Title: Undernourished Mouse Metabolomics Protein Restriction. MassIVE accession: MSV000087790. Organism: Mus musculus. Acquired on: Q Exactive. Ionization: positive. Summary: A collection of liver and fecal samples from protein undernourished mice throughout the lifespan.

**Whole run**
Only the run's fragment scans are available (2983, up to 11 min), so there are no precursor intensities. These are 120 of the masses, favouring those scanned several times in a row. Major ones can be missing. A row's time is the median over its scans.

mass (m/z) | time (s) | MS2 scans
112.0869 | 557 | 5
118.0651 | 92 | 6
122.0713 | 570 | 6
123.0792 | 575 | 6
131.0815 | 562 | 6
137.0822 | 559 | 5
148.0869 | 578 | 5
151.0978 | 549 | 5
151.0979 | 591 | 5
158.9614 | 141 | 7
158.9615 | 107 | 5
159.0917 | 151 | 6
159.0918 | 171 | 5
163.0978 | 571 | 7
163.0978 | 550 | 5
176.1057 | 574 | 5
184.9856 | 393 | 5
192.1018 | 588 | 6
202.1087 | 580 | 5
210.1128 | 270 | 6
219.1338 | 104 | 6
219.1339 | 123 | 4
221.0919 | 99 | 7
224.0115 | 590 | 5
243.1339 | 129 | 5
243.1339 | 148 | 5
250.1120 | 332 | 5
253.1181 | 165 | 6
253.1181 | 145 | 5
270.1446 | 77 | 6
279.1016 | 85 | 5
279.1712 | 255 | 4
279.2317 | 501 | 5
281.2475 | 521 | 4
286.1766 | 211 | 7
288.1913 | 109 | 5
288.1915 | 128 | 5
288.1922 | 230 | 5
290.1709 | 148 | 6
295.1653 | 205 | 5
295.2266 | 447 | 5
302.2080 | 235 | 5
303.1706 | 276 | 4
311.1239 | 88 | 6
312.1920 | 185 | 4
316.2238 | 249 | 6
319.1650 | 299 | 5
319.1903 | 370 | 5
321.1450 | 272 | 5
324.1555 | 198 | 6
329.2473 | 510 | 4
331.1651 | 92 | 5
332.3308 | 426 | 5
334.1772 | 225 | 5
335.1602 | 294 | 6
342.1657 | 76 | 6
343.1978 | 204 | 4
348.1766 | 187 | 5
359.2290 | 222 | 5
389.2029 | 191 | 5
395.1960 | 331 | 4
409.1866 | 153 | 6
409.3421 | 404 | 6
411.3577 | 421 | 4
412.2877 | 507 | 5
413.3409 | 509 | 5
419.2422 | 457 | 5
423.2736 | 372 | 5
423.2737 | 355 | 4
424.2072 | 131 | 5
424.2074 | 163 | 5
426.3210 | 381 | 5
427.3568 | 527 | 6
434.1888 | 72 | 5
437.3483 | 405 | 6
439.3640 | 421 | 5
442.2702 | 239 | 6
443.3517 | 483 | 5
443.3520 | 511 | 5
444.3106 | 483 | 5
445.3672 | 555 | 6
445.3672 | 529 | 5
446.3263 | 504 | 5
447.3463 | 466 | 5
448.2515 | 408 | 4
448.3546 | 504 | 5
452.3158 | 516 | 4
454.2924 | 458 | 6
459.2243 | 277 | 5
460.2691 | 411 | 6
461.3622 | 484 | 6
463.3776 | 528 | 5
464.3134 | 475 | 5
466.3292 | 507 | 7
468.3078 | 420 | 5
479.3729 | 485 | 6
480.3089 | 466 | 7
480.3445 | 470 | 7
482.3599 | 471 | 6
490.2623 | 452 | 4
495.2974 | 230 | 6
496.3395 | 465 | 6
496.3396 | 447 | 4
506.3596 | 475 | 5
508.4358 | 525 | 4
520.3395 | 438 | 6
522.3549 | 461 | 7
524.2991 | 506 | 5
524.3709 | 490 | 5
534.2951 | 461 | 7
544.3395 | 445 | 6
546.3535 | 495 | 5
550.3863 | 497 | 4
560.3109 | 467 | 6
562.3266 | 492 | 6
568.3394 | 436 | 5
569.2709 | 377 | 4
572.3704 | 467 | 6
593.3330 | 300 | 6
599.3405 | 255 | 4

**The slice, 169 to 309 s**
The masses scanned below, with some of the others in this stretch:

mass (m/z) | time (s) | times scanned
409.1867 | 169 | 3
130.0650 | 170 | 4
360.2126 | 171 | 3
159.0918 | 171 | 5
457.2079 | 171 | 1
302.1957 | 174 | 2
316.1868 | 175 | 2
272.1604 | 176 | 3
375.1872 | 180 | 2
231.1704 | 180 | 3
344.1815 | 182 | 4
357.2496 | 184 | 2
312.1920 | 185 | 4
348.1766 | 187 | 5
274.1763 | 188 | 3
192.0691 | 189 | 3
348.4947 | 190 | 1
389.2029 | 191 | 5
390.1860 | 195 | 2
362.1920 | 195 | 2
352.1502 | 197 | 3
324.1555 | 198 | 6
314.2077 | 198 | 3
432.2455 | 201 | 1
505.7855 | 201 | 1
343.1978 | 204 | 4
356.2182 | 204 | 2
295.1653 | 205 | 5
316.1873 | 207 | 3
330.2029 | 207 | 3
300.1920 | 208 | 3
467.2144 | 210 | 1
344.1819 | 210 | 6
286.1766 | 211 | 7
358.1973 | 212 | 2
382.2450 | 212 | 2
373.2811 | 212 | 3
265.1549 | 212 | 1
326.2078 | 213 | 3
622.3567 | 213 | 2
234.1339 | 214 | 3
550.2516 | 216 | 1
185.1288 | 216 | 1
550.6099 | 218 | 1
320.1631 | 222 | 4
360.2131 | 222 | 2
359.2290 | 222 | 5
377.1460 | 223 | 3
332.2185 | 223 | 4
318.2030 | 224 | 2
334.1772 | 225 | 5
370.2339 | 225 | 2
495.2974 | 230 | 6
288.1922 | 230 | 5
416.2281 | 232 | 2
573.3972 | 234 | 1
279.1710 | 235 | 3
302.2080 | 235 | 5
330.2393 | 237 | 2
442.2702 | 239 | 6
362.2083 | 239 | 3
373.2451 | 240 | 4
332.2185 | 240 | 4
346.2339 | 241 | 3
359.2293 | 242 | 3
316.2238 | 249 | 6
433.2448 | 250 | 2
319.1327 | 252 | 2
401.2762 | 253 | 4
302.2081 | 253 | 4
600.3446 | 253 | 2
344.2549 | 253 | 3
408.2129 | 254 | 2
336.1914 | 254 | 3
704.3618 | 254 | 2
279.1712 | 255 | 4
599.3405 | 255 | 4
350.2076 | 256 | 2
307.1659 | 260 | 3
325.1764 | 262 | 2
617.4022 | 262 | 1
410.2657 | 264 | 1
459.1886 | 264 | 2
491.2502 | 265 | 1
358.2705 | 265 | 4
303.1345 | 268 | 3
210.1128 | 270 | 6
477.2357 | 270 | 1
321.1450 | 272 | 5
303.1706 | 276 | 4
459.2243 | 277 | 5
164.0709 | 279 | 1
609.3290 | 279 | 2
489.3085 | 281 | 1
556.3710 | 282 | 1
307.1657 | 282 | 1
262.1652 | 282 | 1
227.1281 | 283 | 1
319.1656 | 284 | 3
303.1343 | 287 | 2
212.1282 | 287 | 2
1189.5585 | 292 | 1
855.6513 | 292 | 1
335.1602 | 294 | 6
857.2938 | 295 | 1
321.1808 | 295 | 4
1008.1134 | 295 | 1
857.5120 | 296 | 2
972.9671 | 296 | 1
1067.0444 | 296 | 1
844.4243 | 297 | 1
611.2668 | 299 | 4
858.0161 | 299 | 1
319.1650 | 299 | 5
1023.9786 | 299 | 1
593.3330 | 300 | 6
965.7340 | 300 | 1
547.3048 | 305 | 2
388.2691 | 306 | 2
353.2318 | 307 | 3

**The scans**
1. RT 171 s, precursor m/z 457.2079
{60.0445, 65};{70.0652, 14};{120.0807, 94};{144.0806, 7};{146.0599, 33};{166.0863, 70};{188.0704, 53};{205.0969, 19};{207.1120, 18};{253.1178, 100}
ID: C23H29N4O6+; most likely C23H28N4O6 as [M+H]+. No structure assigned. Estimated probability 0.87.
Peak formulas, by exact mass:
- 253.1178 = C12H17N2O4+
- 207.1120 = C11H15N2O2+
- 205.0969 = C11H13N2O2+
- 188.0704 = C11H10NO2+
- 166.0863 = C9H12NO2+
- 146.0599 = C9H8NO+
- 144.0806 = C10H10N+
- 120.0807 = C8H10N+
- 70.0652 = C4H8N+
- 60.0445 = C2H6NO+

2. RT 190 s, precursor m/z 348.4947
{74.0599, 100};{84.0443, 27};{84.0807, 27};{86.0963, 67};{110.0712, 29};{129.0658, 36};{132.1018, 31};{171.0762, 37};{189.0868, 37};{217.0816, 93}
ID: Fragments with one fitting formula: 132.1018 C6H14NO2+, 129.0658 C5H9N2O2+, 110.0712 C5H8N3+, 86.0963 C5H12N+, 84.0807 C5H10N+, 84.0443 C4H6NO+, 74.0599 C3H8NO+. Possible markers: 110.0712 (histidine immonium), 86.0963 (leucine or isoleucine immonium), 84.0807 (lysine or pipecolate immonium). No formula scored well. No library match.

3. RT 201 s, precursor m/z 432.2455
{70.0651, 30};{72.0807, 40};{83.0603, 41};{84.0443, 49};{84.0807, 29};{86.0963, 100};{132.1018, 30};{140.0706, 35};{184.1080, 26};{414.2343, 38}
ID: C18H34N5O7+; most likely C18H33N5O7 as [M+H]+. No structure assigned. Estimated probability 0.98.
Chance of each structure for C18H33N5O7 [M+H]+:
- CC(C)CC(NC(=O)C(C)NC(=O)C(NC(=O)C(N)CCC(N)=O)C(C)O)C(=O)O (in silico), p=9%
- CCC(C)C(NC(=O)C(C)NC(=O)C(NC(=O)C(N)CCC(N)=O)C(C)O)C(=O)O (in silico), p=3%
- none of these, p=88%
Peak formulas, by exact mass:
- 414.2343 = C18H32N5O6+
- 184.1080 = C8H14N3O2+
- 140.0706 = C7H10NO2+
- 132.1018 = C6H14NO2+
- 86.0963 = C5H12N+
- 84.0807 = C5H10N+
- 84.0443 = C4H6NO+
- 83.0603 = C4H7N2+
- 72.0807 = C4H10N+
- 70.0651 = C4H8N+

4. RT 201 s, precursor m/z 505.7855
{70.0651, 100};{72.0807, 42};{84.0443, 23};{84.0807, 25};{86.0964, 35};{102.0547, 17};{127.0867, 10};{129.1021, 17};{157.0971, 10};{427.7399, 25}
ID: Fragments with one fitting formula: 157.0971 C7H13N2O2+, 129.1021 C6H13N2O+, 127.0867 C6H11N2O+, 102.0547 C4H8NO2+, 86.0964 C5H12N+, 84.0807 C5H10N+, 84.0443 C4H6NO+, 72.0807 C4H10N+, 70.0651 C4H8N+. Possible markers: 86.0964 (leucine or isoleucine immonium), 84.0807 (lysine or pipecolate immonium), 84.0443 (glutamate or glutamine fragment). No formula scored well. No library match.

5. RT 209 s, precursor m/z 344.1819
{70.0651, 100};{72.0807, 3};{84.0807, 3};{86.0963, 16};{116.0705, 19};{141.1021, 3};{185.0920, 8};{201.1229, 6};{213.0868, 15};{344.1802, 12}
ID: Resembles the [M+H]+ spectrum of H-Pro-Val-OH (CC(C)C(NC(=O)C1CCCN1)C(=O)O, m/z 215.1390); the precursor differs by +C5H7NO3. (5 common, 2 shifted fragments) That gives C15H25N3O6 ([M+H]+). The formula is firmer than the structure.
Peak formulas, by exact mass:
- 344.1802 = precursor
- 213.0868 = C9H13N2O4+
- 201.1229 = C9H17N2O3+
- 116.0705 = C5H10NO2+
- 86.0963 = C5H12N+
- 84.0807 = C5H10N+
- 72.0807 = C4H10N+
- 70.0651 = C4H8N+

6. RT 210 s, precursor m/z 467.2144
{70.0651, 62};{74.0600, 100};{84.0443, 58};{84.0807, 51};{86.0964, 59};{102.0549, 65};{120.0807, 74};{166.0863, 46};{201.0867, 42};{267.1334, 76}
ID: C21H31N4O8+; most likely C21H30N4O8 as [M+H]+. No structure assigned. Estimated probability 0.98.
Chance of each structure for C21H30N4O8 [M+H]+:
- CC(N)C(=O)NC(CCC(=O)O)C(=O)NC(C(=O)NC(Cc1ccccc1)C(=O)O)C(C)O, p=46%
- none of these, p=54%
Peak formulas, by exact mass:
- 267.1334 = C13H19N2O4+
- 201.0867 = C8H13N2O4+
- 166.0863 = C9H12NO2+
- 120.0807 = C8H10N+
- 102.0549 = C4H8NO2+
- 86.0964 = C5H12N+
- 84.0807 = C5H10N+
- 84.0443 = C4H6NO+
- 74.0600 = C3H8NO+
- 70.0651 = C4H8N+

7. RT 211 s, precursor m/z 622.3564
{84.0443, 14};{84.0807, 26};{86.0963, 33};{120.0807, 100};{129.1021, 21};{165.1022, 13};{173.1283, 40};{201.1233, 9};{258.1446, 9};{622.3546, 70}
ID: C29H48N7O8+; most likely C29H47N7O8 as [M+H]+. No structure assigned. Estimated probability 0.94. Likely class: Polypeptides.
Chance of each structure for C29H47N7O8 [M+H]+:
- CCC(C)C(NC(=O)C(N)CO)C(=O)NC(Cc1ccccc1)C(=O)NC(CCC(N)=O)C(=O)NC(CCCCN)C(=O)O (in silico), p=19%
- none of these, p=81%
Peak formulas, by exact mass:
- 622.3546 = precursor
- 258.1446 = C11H20N3O4+
- 201.1233 = C9H17N2O3+
- 173.1283 = C8H17N2O2+
- 165.1022 = C9H13N2O+
- 129.1021 = C6H13N2O+
- 120.0807 = C8H10N+
- 86.0963 = C5H12N+
- 84.0807 = C5H10N+
- 84.0443 = C4H6NO+

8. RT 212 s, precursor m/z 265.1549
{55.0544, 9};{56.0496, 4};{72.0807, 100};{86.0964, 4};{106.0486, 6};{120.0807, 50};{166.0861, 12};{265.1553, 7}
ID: Valylphenylalanine, C14H20N2O3, [M+H]+, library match (level 2). SMILES C(C)(C)C(N)C(=O)NC(Cc1ccccc1)C(=O)O.
Peak formulas, by exact mass:
- 265.1553 = precursor
- 166.0861 = C9H12NO2+ (*NC(Cc1ccccc1)C(=O)O)
- 120.0807 = C8H10N+ phenylalanine immonium
- 86.0964 = C5H12N+
- 72.0807 = C4H10N+ valine immonium
- 56.0496 = C3H6N+
- 55.0544 = C4H7+

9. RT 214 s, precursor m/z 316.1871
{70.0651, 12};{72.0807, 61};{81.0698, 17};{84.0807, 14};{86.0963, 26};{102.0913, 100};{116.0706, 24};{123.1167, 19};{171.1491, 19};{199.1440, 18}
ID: C14H26N3O5+; most likely C14H25N3O5 as [M+H]+. No structure assigned. Estimated probability 0.94.
Peak formulas, by exact mass:
- 199.1440 = C10H19N2O2+
- 171.1491 = C9H19N2O+
- 123.1167 = C9H15+
- 116.0706 = C5H10NO2+
- 102.0913 = C5H12NO+
- 86.0963 = C5H12N+
- 84.0807 = C5H10N+
- 81.0698 = C6H9+
- 72.0807 = C4H10N+
- 70.0651 = C4H8N+

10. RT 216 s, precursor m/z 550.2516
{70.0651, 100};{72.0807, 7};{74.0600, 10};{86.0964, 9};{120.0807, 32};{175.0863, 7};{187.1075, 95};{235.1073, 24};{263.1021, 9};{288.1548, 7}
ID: C25H36N5O9+; most likely C25H35N5O9 as [M+H]+. No structure assigned. Estimated probability 0.93.
Chance of each structure for C25H35N5O9 [M+H]+:
- CC(NC(=O)C1CCCN1C(=O)C(NC(=O)C(Cc1ccccc1)NC(=O)C(N)CC(=O)O)C(C)O)C(=O)O (in silico), p=19%
- none of these, p=81%
Peak formulas, by exact mass:
- 288.1548 = C12H22N3O5+
- 263.1021 = C13H15N2O4+
- 235.1073 = C12H15N2O3+
- 187.1075 = C8H15N2O3+
- 175.0863 = C10H11N2O+
- 120.0807 = C8H10N+
- 86.0964 = C5H12N+
- 74.0600 = C3H8NO+
- 72.0807 = C4H10N+
- 70.0651 = C4H8N+

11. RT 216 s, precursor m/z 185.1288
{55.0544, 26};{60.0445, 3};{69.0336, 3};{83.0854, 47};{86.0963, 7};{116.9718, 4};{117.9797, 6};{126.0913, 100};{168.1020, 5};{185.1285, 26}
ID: Composition C9H17N2O2+; not identified further. Estimated probability 0.94.
Peak formulas, by exact mass:
- 185.1285 = precursor
- 168.1020 = C9H14NO2+
- 126.0913 = C7H12NO+
- 86.0963 = C5H12N+
- 83.0854 = C6H11+
- 55.0544 = C4H7+

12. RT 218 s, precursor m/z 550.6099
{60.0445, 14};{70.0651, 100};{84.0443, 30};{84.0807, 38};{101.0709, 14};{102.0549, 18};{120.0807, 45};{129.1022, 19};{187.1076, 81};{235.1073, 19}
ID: Fragments with one fitting formula: 129.1022 C6H13N2O+, 120.0807 C8H10N+, 102.0549 C4H8NO2+, 101.0709 C4H9N2O+, 84.0807 C5H10N+, 84.0443 C4H6NO+, 70.0651 C4H8N+, 60.0445 C2H6NO+. Possible markers: 120.0807 (phenylalanine immonium), 84.0807 (lysine or pipecolate immonium), 84.0443 (glutamate or glutamine fragment). No formula scored well. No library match.

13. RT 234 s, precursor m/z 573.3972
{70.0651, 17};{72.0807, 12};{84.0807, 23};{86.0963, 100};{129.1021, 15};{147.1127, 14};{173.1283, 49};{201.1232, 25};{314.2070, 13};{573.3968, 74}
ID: C27H53N6O7+; most likely C27H52N6O7 as [M+H]+. No structure assigned. Estimated probability 0.97. Likely class: Carboxylic acids and derivatives.
Peak formulas, by exact mass:
- 573.3968 = precursor
- 314.2070 = C15H28N3O4+
- 201.1232 = C9H17N2O3+
- 173.1283 = C8H17N2O2+
- 147.1127 = C6H15N2O2+
- 129.1021 = C6H13N2O+
- 86.0963 = C5H12N+
- 84.0807 = C5H10N+
- 72.0807 = C4H10N+
- 70.0651 = C4H8N+

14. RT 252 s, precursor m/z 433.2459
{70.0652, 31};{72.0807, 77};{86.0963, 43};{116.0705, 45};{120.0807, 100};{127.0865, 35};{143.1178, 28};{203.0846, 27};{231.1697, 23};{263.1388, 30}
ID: C22H33N4O5+; most likely C22H32N4O5 as [M+H]+. No structure assigned. Estimated probability 0.93.
Chance of each structure for C22H32N4O5 [M+H]+:
- CC(N)C(=O)NC(C(=O)NC(Cc1ccccc1)C(=O)N1CCCC1C(=O)O)C(C)C (in silico), p=14%
- none of these, p=86%
Peak formulas, by exact mass:
- 263.1388 = C14H19N2O3+
- 231.1697 = C11H23N2O3+
- 203.0846 = C16H11+
- 143.1178 = C7H15N2O+
- 127.0865 = C6H11N2O+
- 120.0807 = C8H10N+
- 116.0705 = C5H10NO2+
- 86.0963 = C5H12N+
- 72.0807 = C4H10N+
- 70.0652 = C4H8N+

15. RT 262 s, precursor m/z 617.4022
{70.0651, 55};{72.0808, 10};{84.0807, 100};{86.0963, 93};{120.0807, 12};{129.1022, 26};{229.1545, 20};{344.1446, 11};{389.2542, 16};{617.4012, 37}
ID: C32H53N6O6+; most likely C32H52N6O6 as [M+H]+. No structure assigned. Estimated probability 0.93.
Peak formulas, by exact mass:
- 617.4012 = precursor
- 389.2542 = C21H33N4O3+
- 344.1446 = C12H20N6O6+•
- 229.1545 = C11H21N2O3+
- 129.1022 = C6H13N2O+
- 120.0807 = C8H10N+
- 86.0963 = C5H12N+
- 84.0807 = C5H10N+
- 72.0808 = C4H10N+
- 70.0651 = C4H8N+

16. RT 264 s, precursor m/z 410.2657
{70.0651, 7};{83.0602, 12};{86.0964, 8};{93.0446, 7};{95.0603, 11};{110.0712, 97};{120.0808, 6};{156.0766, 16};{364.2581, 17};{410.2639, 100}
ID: C21H36N3O5+; most likely C21H35N3O5 as [M+H]+. No structure assigned. Estimated probability 0.92. Likely class: Carboxylic acids and derivatives.
Chance of each structure for C21H35N3O5 [M+H]+:
- O=C(O)CCCCCCCCCCCCCC(=O)NC(Cc1cnc[nH]1)C(=O)O (in silico), p=20%
- none of these, p=80%
Peak formulas, by exact mass:
- 410.2639 = precursor
- 364.2581 = C20H34N3O3+
- 156.0766 = C6H10N3O2+
- 120.0808 = C8H10N+
- 110.0712 = C5H8N3+
- 95.0603 = C5H7N2+
- 93.0446 = C5H5N2+
- 86.0964 = C5H12N+
- 83.0602 = C4H7N2+
- 70.0651 = C4H8N+

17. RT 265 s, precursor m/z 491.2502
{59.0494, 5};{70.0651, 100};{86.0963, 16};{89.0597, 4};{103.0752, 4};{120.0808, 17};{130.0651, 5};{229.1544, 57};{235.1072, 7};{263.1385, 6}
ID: Composition C24H35N4O7+; not identified further. Estimated probability 1.00.
Peak formulas, by exact mass:
- 263.1385 = C14H19N2O3+
- 235.1072 = C12H15N2O3+
- 229.1544 = C11H21N2O3+
- 130.0651 = C9H8N+
- 120.0808 = C8H10N+
- 86.0963 = C5H12N+
- 70.0651 = C4H8N+
- 59.0494 = C3H7O+

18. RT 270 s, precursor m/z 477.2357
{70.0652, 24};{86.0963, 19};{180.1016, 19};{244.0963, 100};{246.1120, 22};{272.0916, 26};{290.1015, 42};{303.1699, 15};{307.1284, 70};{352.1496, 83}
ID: Fragments with one fitting formula: 86.0963 C5H12N+, 70.0652 C4H8N+. Possible markers: 86.0963 (leucine or isoleucine immonium), 70.0652 (proline immonium). No formula scored well. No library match.

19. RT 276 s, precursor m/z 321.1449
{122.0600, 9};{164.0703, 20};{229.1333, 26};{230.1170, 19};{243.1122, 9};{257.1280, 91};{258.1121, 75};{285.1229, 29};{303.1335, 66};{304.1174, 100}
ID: Composition C16H21N2O5+; not identified further. Estimated probability 1.00.
Peak formulas, by exact mass:
- 304.1174 = C16H18NO5+
- 303.1335 = C16H19N2O4+
- 285.1229 = C16H17N2O3+
- 258.1121 = C15H16NO3+
- 257.1280 = C15H17N2O2+
- 243.1122 = C14H15N2O2+
- 230.1170 = C14H16NO2+
- 229.1333 = C14H17N2O+
- 164.0703 = C9H10NO2+
- 122.0600 = C7H8NO+

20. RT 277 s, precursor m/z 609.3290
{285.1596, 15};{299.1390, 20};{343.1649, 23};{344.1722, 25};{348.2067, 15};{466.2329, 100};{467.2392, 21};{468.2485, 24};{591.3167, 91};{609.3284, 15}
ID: C33H45N4O7+; most likely C33H44N4O7 as [M+H]+. No structure assigned. Estimated probability 0.96. Likely class: Tetrapyrroles and derivatives.
Peak formulas, by exact mass:
- 609.3284 = precursor
- 591.3167 = C33H43N4O6+
- 468.2485 = C26H34N3O5+
- 466.2329 = C26H32N3O5+
- 348.2067 = C22H26N3O+
- 344.1722 = C19H24N2O4+•
- 343.1649 = C19H23N2O4+
- 299.1390 = C17H19N2O3+
- 285.1596 = C17H21N2O2+

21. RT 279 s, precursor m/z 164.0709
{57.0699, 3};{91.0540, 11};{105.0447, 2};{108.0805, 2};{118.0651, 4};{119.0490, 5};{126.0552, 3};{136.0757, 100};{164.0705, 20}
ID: Composition C9H10NO2+; not identified further. Estimated probability 0.99.
Peak formulas, by exact mass:
- 164.0705 = precursor
- 136.0757 = C8H10NO+
- 119.0490 = C8H7O+
- 118.0651 = C8H8N+
- 91.0540 = C7H7+

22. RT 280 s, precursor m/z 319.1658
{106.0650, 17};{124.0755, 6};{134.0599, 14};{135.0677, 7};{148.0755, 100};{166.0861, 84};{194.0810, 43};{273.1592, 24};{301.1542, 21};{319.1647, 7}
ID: Composition C17H23N2O4+; not identified further. Estimated probability 0.99.
Peak formulas, by exact mass:
- 319.1647 = precursor
- 301.1542 = C17H21N2O3+
- 273.1592 = C16H21N2O2+
- 194.0810 = C10H12NO3+
- 166.0861 = C9H12NO2+
- 148.0755 = C9H10NO+
- 134.0599 = C8H8NO+
- 124.0755 = C7H10NO+
- 106.0650 = C7H8N+

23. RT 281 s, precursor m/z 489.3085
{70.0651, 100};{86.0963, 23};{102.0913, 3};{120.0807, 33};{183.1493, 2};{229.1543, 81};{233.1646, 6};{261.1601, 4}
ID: Composition C26H41N4O5+; not identified further. Estimated probability 0.91. Likely class: Polypeptides.
Peak formulas, by exact mass:
- 233.1646 = C14H21N2O+
- 229.1543 = C11H21N2O3+
- 120.0807 = C8H10N+
- 86.0963 = C5H12N+
- 70.0651 = C4H8N+

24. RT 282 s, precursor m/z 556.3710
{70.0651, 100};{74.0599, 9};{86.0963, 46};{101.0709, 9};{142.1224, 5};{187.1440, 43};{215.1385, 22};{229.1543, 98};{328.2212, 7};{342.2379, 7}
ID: C27H50N5O7+; most likely C27H49N5O7 as [M+H]+. No structure assigned. Estimated probability 0.99. Likely class: Polypeptides.
Peak formulas, by exact mass:
- 342.2379 = C17H32N3O4+
- 229.1543 = C11H21N2O3+
- 215.1385 = C10H19N2O3+
- 187.1440 = C9H19N2O2+
- 142.1224 = C8H16NO+
- 101.0709 = C4H9N2O+
- 86.0963 = C5H12N+
- 74.0599 = C3H8NO+
- 70.0651 = C4H8N+

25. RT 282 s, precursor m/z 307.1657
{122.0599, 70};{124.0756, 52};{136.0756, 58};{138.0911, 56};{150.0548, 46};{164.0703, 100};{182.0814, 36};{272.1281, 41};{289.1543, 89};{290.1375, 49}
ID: Ion formula probably C16H23N2O4+. Estimated probability 0.54.
Peak formulas, by exact mass:
- 290.1375 = C16H20NO4+
- 289.1543 = C16H21N2O3+
- 272.1281 = C16H18NO3+
- 182.0814 = C9H12NO3+
- 164.0703 = C9H10NO2+
- 150.0548 = C8H8NO2+
- 138.0911 = C8H12NO+
- 136.0756 = C8H10NO+
- 124.0756 = C7H10NO+
- 122.0599 = C7H8NO+

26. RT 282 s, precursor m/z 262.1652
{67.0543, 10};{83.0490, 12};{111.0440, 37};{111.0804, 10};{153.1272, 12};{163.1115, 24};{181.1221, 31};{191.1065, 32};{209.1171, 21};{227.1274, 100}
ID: [M+NH4]+ of C12H20O5. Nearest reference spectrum 4-Oxododecanedioic acid, O=C(O)CCCCCCCC(=O)CCC(=O)O; the fit is partial, so an isomer is as likely. Lipid shorthand: FA 12:2;O3.
Peak formulas, by exact mass:
- 227.1274 = C12H19O4+
- 209.1171 = C12H17O3+
- 191.1065 = C12H15O2+
- 181.1221 = C11H17O2+
- 163.1115 = C11H15O+
- 153.1272 = C10H17O+
- 111.0804 = C7H11O+
- 111.0440 = C6H7O2+
- 83.0490 = C5H7O+

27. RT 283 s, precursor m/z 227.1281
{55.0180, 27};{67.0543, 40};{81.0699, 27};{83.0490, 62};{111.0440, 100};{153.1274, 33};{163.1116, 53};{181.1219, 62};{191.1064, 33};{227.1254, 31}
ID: Appears at about the same time as scan 26, and the two masses fit one molecule, C12H20O5, as [M+NH4]+ there and [M+H-H2O]+ here. So this ion is probably C12H19O4+.
Peak formulas, by exact mass:
- 227.1254 = precursor
- 191.1064 = C12H15O2+
- 181.1219 = C11H17O2+
- 163.1116 = C11H15O+
- 153.1274 = C10H17O+
- 111.0440 = C6H7O2+
- 83.0490 = C5H7O+
- 81.0699 = C6H9+
- 67.0543 = C5H7+
- 55.0180 = C3H3O+

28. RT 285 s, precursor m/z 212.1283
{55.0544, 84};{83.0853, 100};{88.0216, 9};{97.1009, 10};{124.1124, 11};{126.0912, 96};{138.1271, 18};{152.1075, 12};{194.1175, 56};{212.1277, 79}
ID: Composition C11H18NO3+; not identified further. Estimated probability 1.00.
Peak formulas, by exact mass:
- 212.1277 = precursor
- 194.1175 = C11H16NO2+
- 152.1075 = C9H14NO+
- 138.1271 = C9H16N+
- 126.0912 = C7H12NO+
- 124.1124 = C8H14N+
- 97.1009 = C7H13+
- 83.0853 = C6H11+
- 55.0544 = C4H7+

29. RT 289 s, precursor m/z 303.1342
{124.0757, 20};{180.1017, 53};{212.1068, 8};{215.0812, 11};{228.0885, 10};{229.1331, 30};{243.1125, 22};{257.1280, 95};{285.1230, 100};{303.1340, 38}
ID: Composition C16H19N2O4+; not identified further. Estimated probability 0.99.
Peak formulas, by exact mass:
- 303.1340 = precursor
- 285.1230 = C16H17N2O3+
- 257.1280 = C15H17N2O2+
- 243.1125 = C14H15N2O2+
- 229.1331 = C14H17N2O+
- 215.0812 = C12H11N2O2+
- 212.1068 = C14H14NO+
- 180.1017 = C10H14NO2+
- 124.0757 = C7H10NO+

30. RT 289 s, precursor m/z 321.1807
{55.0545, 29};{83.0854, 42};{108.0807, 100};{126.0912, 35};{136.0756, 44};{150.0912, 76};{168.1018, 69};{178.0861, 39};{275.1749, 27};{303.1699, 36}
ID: C17H25N2O4+; most likely C17H24N2O4 as [M+H]+. No structure assigned. Estimated probability 0.91.
Peak formulas, by exact mass:
- 303.1699 = C17H23N2O3+
- 275.1749 = C16H23N2O2+
- 178.0861 = C10H12NO2+
- 168.1018 = C9H14NO2+
- 150.0912 = C9H12NO+
- 136.0756 = C8H10NO+
- 126.0912 = C7H12NO+
- 108.0807 = C7H10N+
- 83.0854 = C6H11+
- 55.0545 = C4H7+

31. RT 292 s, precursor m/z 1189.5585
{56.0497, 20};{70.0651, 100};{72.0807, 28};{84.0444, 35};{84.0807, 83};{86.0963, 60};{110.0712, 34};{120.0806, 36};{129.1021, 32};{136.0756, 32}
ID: Fragments with one fitting formula: 136.0756 C8H10NO+, 129.1021 C6H13N2O+, 120.0806 C8H10N+, 110.0712 C5H8N3+, 86.0963 C5H12N+, 84.0807 C5H10N+, 84.0444 C4H6NO+, 72.0807 C4H10N+, 70.0651 C4H8N+, 56.0497 C3H6N+. Possible markers: 136.0756 (tyrosine immonium), 120.0806 (phenylalanine immonium), 110.0712 (histidine immonium). No formula scored well. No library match.

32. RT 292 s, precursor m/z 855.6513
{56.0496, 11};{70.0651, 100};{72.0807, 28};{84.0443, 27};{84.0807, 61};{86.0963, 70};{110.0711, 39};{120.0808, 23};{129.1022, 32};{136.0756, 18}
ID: Fragments with one fitting formula: 136.0756 C8H10NO+, 129.1022 C6H13N2O+, 120.0808 C8H10N+, 110.0711 C5H8N3+, 86.0963 C5H12N+, 84.0807 C5H10N+, 84.0443 C4H6NO+, 72.0807 C4H10N+, 70.0651 C4H8N+, 56.0496 C3H6N+. Possible markers: 136.0756 (tyrosine immonium), 120.0808 (phenylalanine immonium), 110.0711 (histidine immonium). No formula scored well. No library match.

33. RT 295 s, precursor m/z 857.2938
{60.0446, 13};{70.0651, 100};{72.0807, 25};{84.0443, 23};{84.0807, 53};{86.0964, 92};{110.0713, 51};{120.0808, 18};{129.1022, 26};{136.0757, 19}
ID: Fragments with one fitting formula: 136.0757 C8H10NO+, 129.1022 C6H13N2O+, 120.0808 C8H10N+, 110.0713 C5H8N3+, 86.0964 C5H12N+, 84.0807 C5H10N+, 84.0443 C4H6NO+, 72.0807 C4H10N+, 70.0651 C4H8N+, 60.0446 C2H6NO+. Possible markers: 136.0757 (tyrosine immonium), 120.0808 (phenylalanine immonium), 110.0713 (histidine immonium). No formula scored well. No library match.

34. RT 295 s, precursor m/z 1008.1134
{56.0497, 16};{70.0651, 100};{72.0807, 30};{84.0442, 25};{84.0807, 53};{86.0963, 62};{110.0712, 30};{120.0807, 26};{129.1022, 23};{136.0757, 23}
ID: Fragments with one fitting formula: 136.0757 C8H10NO+, 129.1022 C6H13N2O+, 120.0807 C8H10N+, 110.0712 C5H8N3+, 86.0963 C5H12N+, 84.0807 C5H10N+, 84.0442 C4H6NO+, 72.0807 C4H10N+, 70.0651 C4H8N+, 56.0497 C3H6N+. Possible markers: 136.0757 (tyrosine immonium), 120.0807 (phenylalanine immonium), 110.0712 (histidine immonium). No formula scored well. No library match.

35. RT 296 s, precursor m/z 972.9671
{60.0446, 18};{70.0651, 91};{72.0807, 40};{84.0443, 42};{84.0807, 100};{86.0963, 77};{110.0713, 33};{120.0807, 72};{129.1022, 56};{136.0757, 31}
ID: Fragments with one fitting formula: 136.0757 C8H10NO+, 129.1022 C6H13N2O+, 120.0807 C8H10N+, 110.0713 C5H8N3+, 86.0963 C5H12N+, 84.0807 C5H10N+, 84.0443 C4H6NO+, 72.0807 C4H10N+, 70.0651 C4H8N+, 60.0446 C2H6NO+. Possible markers: 136.0757 (tyrosine immonium), 120.0807 (phenylalanine immonium), 110.0713 (histidine immonium). No formula scored well. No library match.

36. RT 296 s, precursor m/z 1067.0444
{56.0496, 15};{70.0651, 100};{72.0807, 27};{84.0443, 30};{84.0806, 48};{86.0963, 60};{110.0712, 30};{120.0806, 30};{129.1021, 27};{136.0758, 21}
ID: Fragments with one fitting formula: 136.0758 C8H10NO+, 129.1021 C6H13N2O+, 120.0806 C8H10N+, 110.0712 C5H8N3+, 86.0963 C5H12N+, 84.0806 C5H10N+, 84.0443 C4H6NO+, 72.0807 C4H10N+, 70.0651 C4H8N+, 56.0496 C3H6N+. Possible markers: 136.0758 (tyrosine immonium), 120.0806 (phenylalanine immonium), 110.0712 (histidine immonium). No formula scored well. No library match.

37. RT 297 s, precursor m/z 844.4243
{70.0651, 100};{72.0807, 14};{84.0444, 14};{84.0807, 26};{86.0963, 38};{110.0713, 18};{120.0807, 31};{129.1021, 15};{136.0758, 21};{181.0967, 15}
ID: Fragments with one fitting formula: 136.0758 C8H10NO+, 129.1021 C6H13N2O+, 120.0807 C8H10N+, 110.0713 C5H8N3+, 86.0963 C5H12N+, 84.0807 C5H10N+, 84.0444 C4H6NO+, 72.0807 C4H10N+, 70.0651 C4H8N+. Possible markers: 136.0758 (tyrosine immonium), 120.0807 (phenylalanine immonium), 110.0713 (histidine immonium). No formula scored well. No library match.

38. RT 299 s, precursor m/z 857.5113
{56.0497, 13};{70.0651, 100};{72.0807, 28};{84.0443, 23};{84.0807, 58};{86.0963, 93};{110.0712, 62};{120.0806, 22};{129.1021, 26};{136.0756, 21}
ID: Fragments with one fitting formula: 136.0756 C8H10NO+, 129.1021 C6H13N2O+, 120.0806 C8H10N+, 110.0712 C5H8N3+, 86.0963 C5H12N+, 84.0807 C5H10N+, 84.0443 C4H6NO+, 72.0807 C4H10N+, 70.0651 C4H8N+, 56.0497 C3H6N+. Possible markers: 136.0756 (tyrosine immonium), 120.0806 (phenylalanine immonium), 110.0712 (histidine immonium). No formula scored well. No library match.

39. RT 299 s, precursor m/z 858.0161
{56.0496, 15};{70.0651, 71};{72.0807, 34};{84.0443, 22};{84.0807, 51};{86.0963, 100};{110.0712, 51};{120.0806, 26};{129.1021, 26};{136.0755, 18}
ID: Fragments with one fitting formula: 136.0755 C8H10NO+, 129.1021 C6H13N2O+, 120.0806 C8H10N+, 110.0712 C5H8N3+, 86.0963 C5H12N+, 84.0807 C5H10N+, 84.0443 C4H6NO+, 72.0807 C4H10N+, 70.0651 C4H8N+, 56.0496 C3H6N+. Possible markers: 136.0755 (tyrosine immonium), 120.0806 (phenylalanine immonium), 110.0712 (histidine immonium). No formula scored well. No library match.

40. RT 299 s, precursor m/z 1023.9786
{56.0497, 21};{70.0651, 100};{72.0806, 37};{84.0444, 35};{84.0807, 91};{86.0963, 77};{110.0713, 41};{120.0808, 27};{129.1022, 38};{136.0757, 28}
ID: Fragments with one fitting formula: 136.0757 C8H10NO+, 129.1022 C6H13N2O+, 120.0808 C8H10N+, 110.0713 C5H8N3+, 86.0963 C5H12N+, 84.0807 C5H10N+, 84.0444 C4H6NO+, 72.0806 C4H10N+, 70.0651 C4H8N+, 56.0497 C3H6N+. Possible markers: 136.0757 (tyrosine immonium), 120.0808 (phenylalanine immonium), 110.0713 (histidine immonium). No formula scored well. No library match.

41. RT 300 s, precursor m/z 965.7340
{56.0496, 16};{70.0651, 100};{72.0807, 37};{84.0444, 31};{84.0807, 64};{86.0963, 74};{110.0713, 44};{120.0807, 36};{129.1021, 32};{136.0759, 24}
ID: Fragments with one fitting formula: 136.0759 C8H10NO+, 129.1021 C6H13N2O+, 120.0807 C8H10N+, 110.0713 C5H8N3+, 86.0963 C5H12N+, 84.0807 C5H10N+, 84.0444 C4H6NO+, 72.0807 C4H10N+, 70.0651 C4H8N+, 56.0496 C3H6N+. Possible markers: 136.0759 (tyrosine immonium), 120.0807 (phenylalanine immonium), 110.0713 (histidine immonium). No formula scored well. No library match.

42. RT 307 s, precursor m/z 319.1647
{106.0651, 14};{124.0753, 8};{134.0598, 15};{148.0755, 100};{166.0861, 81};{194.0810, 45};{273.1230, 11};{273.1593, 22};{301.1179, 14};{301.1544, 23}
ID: C17H23N2O4+; most likely C17H22N2O4 as [M+H]+. No structure assigned. Estimated probability 0.84.
Peak formulas, by exact mass:
- 301.1544 = C17H21N2O3+
- 273.1593 = C16H21N2O2+
- 273.1230 = C15H17N2O3+
- 194.0810 = C10H12NO3+
- 166.0861 = C9H12NO2+
- 148.0755 = C9H10NO+
- 134.0598 = C8H8NO+
- 124.0753 = C7H10NO+
- 106.0651 = C7H8N+

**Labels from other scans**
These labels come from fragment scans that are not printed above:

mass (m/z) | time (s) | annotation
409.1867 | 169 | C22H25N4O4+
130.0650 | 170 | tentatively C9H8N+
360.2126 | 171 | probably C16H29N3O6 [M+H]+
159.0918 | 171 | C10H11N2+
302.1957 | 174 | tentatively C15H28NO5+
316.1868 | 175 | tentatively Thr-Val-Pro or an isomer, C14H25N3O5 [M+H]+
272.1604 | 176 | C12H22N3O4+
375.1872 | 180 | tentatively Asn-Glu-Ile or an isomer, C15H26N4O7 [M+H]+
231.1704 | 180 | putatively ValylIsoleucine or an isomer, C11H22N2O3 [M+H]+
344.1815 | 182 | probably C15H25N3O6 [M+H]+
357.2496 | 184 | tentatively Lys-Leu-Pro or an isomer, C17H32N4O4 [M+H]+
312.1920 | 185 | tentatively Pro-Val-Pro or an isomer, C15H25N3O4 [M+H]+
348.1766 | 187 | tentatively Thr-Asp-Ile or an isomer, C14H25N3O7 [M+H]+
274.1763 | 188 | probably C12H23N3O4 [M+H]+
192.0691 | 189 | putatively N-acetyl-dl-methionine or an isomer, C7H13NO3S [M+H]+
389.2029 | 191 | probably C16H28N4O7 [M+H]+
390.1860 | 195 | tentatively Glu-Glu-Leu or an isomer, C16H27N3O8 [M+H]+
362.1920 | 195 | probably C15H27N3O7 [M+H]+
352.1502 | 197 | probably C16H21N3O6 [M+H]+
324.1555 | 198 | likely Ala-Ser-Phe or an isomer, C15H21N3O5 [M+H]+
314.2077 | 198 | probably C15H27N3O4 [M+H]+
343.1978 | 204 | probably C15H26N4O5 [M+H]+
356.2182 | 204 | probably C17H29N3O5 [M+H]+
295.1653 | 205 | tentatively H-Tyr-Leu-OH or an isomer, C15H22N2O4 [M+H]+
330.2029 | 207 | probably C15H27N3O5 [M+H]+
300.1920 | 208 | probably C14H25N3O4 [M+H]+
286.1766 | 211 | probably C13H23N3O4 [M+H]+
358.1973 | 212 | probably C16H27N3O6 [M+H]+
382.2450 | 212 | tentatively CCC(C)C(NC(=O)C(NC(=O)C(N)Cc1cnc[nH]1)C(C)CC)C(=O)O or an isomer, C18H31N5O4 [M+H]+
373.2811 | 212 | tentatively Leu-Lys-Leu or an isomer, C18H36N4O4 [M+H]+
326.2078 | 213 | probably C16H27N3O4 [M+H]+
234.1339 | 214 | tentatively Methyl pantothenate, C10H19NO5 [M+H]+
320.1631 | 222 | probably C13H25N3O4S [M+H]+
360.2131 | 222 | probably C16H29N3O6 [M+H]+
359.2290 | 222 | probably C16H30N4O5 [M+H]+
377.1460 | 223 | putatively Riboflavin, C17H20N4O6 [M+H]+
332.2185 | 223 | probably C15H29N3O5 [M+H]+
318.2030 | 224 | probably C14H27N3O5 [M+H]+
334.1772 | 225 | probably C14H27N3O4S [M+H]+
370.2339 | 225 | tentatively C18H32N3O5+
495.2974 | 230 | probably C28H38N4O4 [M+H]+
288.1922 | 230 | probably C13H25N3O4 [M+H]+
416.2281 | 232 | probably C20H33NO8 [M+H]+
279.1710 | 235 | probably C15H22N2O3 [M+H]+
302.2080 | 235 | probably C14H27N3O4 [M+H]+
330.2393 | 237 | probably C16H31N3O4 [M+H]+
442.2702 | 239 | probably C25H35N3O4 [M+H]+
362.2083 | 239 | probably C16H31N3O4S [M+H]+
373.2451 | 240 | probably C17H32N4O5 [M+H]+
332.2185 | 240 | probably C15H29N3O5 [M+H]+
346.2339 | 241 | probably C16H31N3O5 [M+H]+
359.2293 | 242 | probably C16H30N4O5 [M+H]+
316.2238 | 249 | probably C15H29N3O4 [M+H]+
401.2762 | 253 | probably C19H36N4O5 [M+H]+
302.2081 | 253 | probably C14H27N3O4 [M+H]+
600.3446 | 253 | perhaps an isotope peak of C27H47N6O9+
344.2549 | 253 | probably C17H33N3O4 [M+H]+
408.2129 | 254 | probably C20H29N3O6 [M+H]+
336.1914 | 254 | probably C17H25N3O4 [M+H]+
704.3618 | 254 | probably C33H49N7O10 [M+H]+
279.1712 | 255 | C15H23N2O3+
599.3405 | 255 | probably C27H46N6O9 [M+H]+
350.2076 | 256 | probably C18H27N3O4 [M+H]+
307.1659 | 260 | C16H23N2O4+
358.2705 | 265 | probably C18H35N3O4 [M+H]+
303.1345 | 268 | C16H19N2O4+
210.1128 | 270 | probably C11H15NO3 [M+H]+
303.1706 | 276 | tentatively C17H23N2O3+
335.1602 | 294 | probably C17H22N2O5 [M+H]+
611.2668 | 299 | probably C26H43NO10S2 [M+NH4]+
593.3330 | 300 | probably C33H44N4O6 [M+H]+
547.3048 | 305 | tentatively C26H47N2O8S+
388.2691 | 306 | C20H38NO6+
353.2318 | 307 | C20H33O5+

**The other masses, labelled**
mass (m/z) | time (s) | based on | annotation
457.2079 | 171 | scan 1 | probably C23H28N4O6 [M+H]+
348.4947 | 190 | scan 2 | unassigned
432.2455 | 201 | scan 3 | probably C18H33N5O7 [M+H]+
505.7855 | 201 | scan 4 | unassigned
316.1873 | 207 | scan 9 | probably C14H25N3O5 [M+H]+
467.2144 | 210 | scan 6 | probably C21H30N4O8 [M+H]+
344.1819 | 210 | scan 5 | probably C15H25N3O6 [M+H]+
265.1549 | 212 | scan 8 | putatively Valylphenylalanine, C14H20N2O3 [M+H]+
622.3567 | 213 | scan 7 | probably C29H47N7O8 [M+H]+
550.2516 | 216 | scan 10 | probably C25H35N5O9 [M+H]+
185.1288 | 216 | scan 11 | C9H17N2O2+
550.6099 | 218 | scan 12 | unassigned
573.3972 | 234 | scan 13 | probably C27H52N6O7 [M+H]+
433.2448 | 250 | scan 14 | probably C22H32N4O5 [M+H]+
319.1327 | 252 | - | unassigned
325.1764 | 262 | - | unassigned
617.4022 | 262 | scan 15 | probably C32H52N6O6 [M+H]+
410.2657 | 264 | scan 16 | probably C21H35N3O5 [M+H]+
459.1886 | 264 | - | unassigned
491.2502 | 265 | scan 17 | C24H35N4O7+
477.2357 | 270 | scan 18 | unassigned
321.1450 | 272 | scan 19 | C16H21N2O5+
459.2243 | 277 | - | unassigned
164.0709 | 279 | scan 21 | C9H10NO2+
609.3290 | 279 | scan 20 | probably C33H44N4O7 [M+H]+
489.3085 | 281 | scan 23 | C26H41N4O5+
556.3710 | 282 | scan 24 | probably C27H49N5O7 [M+H]+
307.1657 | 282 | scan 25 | tentatively C16H23N2O4+
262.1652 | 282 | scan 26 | tentatively 4-Oxododecanedioic acid or an isomer, C12H20O5 [M+NH4]+
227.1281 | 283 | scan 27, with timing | probably [M+H-H2O]+ of the molecule that gives 262.1652 (tentatively 4-Oxododecanedioic acid or an isomer)
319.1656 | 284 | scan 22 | C17H23N2O4+
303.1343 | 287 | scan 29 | C16H19N2O4+
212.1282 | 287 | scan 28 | C11H18NO3+
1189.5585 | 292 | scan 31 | unassigned
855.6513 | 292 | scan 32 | unassigned
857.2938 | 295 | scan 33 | unassigned
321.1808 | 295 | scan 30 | probably C17H24N2O4 [M+H]+
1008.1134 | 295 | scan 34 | unassigned
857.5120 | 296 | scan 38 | unassigned
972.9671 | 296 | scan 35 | unassigned
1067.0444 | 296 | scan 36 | unassigned
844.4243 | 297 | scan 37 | unassigned
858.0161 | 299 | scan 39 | unassigned
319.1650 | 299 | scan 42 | probably C17H22N2O4 [M+H]+
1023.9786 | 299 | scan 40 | unassigned
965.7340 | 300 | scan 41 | unassigned

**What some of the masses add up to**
- At 282 s, 2 masses probably come from one molecule, tentatively 4-Oxododecanedioic acid or an isomer (C12H20O5): 262.1652 [M+NH4]+ and 227.1281 [M+H-H2O]+.